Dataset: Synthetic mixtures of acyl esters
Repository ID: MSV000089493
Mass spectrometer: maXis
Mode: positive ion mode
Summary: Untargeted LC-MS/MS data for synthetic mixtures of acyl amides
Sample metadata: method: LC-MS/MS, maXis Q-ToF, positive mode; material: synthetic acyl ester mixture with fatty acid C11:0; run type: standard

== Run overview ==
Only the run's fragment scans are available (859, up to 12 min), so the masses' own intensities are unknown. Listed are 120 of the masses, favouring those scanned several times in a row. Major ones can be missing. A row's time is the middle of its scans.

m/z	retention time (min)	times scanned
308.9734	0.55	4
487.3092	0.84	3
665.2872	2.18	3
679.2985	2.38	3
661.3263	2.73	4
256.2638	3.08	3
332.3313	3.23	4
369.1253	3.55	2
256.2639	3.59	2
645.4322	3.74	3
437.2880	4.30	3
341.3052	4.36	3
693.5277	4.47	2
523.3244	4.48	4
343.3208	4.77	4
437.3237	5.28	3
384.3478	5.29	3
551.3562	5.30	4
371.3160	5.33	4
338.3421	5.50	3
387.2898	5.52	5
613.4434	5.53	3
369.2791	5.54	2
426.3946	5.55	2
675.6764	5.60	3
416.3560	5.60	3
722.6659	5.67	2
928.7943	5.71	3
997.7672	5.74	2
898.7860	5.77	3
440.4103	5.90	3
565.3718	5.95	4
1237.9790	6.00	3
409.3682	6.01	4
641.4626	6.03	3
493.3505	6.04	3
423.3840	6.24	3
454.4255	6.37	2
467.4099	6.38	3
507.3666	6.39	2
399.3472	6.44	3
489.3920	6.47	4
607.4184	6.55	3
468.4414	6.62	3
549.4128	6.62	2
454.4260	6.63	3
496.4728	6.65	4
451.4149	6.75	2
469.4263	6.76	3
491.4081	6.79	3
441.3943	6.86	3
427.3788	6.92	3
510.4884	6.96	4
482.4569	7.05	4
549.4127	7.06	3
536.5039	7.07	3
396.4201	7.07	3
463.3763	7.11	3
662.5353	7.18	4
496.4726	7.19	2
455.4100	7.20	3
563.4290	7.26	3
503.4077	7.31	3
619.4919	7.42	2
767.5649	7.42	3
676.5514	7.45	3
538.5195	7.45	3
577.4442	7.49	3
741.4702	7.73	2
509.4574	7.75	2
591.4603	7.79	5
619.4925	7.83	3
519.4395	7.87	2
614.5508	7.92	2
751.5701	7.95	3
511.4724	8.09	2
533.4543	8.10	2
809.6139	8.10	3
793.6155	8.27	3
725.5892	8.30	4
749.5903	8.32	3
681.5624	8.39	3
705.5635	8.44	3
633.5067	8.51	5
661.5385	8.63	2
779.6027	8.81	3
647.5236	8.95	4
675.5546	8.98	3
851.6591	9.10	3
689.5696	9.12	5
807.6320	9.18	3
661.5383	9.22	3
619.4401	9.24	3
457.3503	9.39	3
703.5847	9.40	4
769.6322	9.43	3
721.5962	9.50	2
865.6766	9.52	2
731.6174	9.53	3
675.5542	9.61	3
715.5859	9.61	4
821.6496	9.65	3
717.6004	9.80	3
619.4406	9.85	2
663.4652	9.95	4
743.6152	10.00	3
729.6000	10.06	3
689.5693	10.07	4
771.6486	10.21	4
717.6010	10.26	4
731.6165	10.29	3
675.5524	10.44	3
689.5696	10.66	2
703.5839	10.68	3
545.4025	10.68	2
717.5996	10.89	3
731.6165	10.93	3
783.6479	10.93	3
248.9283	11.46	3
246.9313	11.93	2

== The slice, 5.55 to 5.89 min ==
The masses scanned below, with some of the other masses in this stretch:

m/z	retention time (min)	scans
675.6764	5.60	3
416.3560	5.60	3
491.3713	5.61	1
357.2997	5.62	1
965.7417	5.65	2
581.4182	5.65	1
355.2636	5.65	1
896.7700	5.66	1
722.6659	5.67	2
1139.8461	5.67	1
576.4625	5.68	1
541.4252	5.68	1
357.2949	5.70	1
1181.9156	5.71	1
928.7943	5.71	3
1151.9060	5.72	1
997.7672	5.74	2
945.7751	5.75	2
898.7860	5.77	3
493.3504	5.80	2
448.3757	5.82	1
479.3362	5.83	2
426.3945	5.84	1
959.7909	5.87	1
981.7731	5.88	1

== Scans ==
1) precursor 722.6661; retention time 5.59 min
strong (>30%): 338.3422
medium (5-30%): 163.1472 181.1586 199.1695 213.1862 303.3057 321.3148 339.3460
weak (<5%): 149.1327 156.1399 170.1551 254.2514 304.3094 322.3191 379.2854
Ranked ion formulas (unconfirmed): C45H88NO5+ 0.82. If right, neutral C45H84O5, [M+NH4]+. Assuming C45H88NO5+: fragments: 338.3422 C22H44NO+, 321.3148 C22H41O+, 303.3057 C22H39+, 199.1695 C12H23O2+, 181.1586 C12H21O+, 163.1472 C12H19+. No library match.

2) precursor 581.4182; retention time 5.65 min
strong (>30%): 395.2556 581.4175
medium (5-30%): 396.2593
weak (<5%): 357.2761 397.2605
Best ion formula, uncertain: C35H58NaO5+. Another ion of the same compound would help confirm this.
Fragment ions: 357.2761: C22H38NaO2+ | 395.2556: C24H36NaO3+ | 581.4175: C35H58NaO5+ precursor

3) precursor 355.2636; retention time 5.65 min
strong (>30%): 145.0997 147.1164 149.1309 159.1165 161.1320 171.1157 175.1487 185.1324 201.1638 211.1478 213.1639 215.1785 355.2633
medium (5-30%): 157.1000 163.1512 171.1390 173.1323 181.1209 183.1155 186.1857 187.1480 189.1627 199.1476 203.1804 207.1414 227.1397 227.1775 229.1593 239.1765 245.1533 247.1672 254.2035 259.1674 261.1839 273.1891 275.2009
Composition C24H35O2+; not identified further. May be an in-source fragment.
Fragment ions: 147.1164: C11H15+ | 159.1165: C12H15+ | 161.1320: C12H17+ | 173.1323: C13H17+ | 175.1487: C13H19+ | 185.1324: C14H17+ | 187.1480: C14H19+ | 199.1476: C15H19+ | 201.1638: C15H21+ | 203.1804: C15H23+ | 211.1478: C16H19+ | 213.1639: C16H21+ | 229.1593: C16H21O+ | 245.1533: C16H21O2+ | 254.2035: C19H26+• | 261.1839: C17H25O2+ (loss of C7H10) | 275.2009: C18H27O2+ (loss of C6H8) | 355.2633: C24H35O2+ precursor

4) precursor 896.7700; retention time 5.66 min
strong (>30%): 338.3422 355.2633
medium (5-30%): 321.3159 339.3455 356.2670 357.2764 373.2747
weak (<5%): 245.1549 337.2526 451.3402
Best ion formula, uncertain: C57H102NO6+.
Fragment ions: 321.3159: C22H41O+ | 337.2526: C24H33O+ | 338.3422: C22H44NO+ | 355.2633: C24H35O2+ | 373.2747: C24H37O3+ | 451.3402: C27H47O5+

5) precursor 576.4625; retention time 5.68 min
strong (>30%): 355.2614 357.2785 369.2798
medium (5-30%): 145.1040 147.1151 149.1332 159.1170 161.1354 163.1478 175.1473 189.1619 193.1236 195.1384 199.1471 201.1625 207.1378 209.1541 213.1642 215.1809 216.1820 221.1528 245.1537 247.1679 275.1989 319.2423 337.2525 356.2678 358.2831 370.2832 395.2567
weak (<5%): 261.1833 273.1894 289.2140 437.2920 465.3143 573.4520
Best ion formula, uncertain: C35H62NO5+.

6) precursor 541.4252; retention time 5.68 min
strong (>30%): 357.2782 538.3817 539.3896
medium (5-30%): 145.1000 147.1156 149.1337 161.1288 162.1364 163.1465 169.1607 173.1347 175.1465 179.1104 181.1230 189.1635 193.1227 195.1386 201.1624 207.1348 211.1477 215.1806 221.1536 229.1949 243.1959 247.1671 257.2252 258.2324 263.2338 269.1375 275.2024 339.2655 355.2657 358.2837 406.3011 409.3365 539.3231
Best ion formula, uncertain: C35H57O4+. This scan alone may not settle the call.

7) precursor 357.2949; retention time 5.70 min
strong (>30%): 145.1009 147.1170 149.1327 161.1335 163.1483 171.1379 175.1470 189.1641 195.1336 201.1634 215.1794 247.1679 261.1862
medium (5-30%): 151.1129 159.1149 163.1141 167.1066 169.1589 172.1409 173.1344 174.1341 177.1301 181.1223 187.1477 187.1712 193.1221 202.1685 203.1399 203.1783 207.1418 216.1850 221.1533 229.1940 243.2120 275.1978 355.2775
Low-mass fragments fit 169.1589 C11H21O+, 149.1327 C11H17+, 147.1170 C11H15+, 145.1009 C11H13+. No formula scored well. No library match.

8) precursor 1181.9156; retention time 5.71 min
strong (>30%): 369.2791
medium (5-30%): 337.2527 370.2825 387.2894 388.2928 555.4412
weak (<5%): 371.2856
Best ion formula, uncertain: C72H125O12+. Another ion of the same compound would help confirm this.
Fragment ions: 337.2527: C24H33O+ | 369.2791: C25H37O2+ | 387.2894: C25H39O3+

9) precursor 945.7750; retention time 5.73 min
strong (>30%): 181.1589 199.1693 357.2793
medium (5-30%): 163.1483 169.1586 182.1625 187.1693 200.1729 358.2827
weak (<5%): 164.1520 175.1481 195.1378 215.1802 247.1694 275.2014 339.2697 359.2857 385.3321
Low-mass fragments fit 169.1586 C11H21O+, 163.1483 C12H19+. No formula scored well. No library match.

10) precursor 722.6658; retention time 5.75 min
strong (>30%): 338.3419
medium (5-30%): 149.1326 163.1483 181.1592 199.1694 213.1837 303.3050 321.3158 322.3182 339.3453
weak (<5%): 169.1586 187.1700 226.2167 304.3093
Ranked ion formulas (unconfirmed): C45H88NO5+ 0.76. If right, neutral C45H84O5, [M+NH4]+. Assuming C45H88NO5+: fragment formulas: 338.3419 C22H44NO+, 321.3158 C22H41O+, 303.3050 C22H39+, 199.1694 C12H23O2+, 181.1592 C12H21O+, 169.1586 C11H21O+, 163.1483 C12H19+, 149.1326 C11H17+. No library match.

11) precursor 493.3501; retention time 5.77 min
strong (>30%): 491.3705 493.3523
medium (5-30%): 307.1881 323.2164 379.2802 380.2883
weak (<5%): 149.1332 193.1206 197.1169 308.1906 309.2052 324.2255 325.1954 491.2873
Best ion formula, uncertain: C27H50NaO6+.

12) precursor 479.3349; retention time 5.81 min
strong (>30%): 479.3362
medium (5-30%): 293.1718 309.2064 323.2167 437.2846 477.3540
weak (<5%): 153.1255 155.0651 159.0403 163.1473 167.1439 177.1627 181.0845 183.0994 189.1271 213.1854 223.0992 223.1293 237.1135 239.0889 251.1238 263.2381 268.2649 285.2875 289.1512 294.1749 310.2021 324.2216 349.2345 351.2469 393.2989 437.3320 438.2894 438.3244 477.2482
Best ion formula, uncertain: C26H48NaO6+. This scan alone may not settle the call.

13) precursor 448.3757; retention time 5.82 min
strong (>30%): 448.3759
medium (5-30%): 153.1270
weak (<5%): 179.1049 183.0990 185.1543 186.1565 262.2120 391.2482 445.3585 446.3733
Composition C26H51NNaO3+; not identified further. Another ion of the same compound would help confirm this.
Fragment ions: 153.1270: C10H17O+ | 179.1049: C9H16NaO2+ | 183.0990: C8H16NaO3+ | 185.1543: C11H21O2+ | 448.3759: C26H51NNaO3+ precursor

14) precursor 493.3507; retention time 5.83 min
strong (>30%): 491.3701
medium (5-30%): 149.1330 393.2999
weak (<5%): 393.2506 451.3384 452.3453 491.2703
Composition C27H50NaO6+; not identified further. This scan alone may not settle the call.

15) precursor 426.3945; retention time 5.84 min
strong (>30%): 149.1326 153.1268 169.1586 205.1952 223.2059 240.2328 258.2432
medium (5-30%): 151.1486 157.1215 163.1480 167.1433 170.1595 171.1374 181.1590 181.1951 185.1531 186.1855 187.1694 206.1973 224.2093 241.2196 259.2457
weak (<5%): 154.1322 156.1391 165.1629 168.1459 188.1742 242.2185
C26H52NO3+; most likely C26H51NO3 as [M+H]+. No structure assigned.
Fragment ions: 149.1326: C11H17+ | 151.1486: C11H19+ | 153.1268: C10H17O+ | 157.1215: C9H17O2+ | 163.1480: C12H19+ | 167.1433: C11H19O+ | 169.1586: C11H21O+ | 171.1374: C10H19O2+ | 181.1590: C12H21O+ | 181.1951: C13H25+ | 185.1531: C11H21O2+ | 186.1855: C11H24NO+ | 187.1694: C11H23O2+ | 205.1952: C15H25+ | 223.2059: C15H27O+ | 240.2328: C15H30NO+ | 258.2432: C15H32NO2+

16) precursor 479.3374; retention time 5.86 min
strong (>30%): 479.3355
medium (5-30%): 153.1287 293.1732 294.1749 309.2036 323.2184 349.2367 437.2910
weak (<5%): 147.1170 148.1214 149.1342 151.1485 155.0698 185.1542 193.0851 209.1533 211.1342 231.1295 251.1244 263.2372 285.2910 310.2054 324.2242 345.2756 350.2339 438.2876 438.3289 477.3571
Losses from the precursor: C3H6 to 437.2910. Low-mass fragments fit 151.1485 C11H19+. No formula scored well. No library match.

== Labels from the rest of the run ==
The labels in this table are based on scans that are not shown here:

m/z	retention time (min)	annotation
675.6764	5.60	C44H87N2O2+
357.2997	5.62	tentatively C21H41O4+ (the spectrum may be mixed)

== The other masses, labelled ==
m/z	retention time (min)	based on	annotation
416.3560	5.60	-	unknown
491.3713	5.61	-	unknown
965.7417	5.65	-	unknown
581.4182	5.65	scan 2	tentatively C35H58NaO5+
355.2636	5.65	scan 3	C24H35O2+
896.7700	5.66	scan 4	tentatively C57H102NO6+
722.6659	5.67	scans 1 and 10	unknown
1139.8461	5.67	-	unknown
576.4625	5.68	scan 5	tentatively C35H62NO5+
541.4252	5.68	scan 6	tentatively C35H57O4+
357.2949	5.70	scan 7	unknown
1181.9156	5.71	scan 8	tentatively C72H125O12+
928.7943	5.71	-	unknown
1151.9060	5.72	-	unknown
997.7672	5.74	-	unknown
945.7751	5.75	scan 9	unknown
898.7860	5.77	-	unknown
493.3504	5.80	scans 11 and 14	tentatively C27H50NaO6+
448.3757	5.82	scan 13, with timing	probably [M+Na]+ of the molecule that gives 426.3945 (C26H51NO3)
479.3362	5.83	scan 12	tentatively C26H48NaO6+
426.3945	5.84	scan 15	probably C26H51NO3 [M+H]+
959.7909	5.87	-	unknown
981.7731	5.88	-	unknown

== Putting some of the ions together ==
- At 5.84 min, 2 masses probably come from one molecule, C26H51NO3: 426.3945 [M+H]+ and 448.3757 [M+Na]+.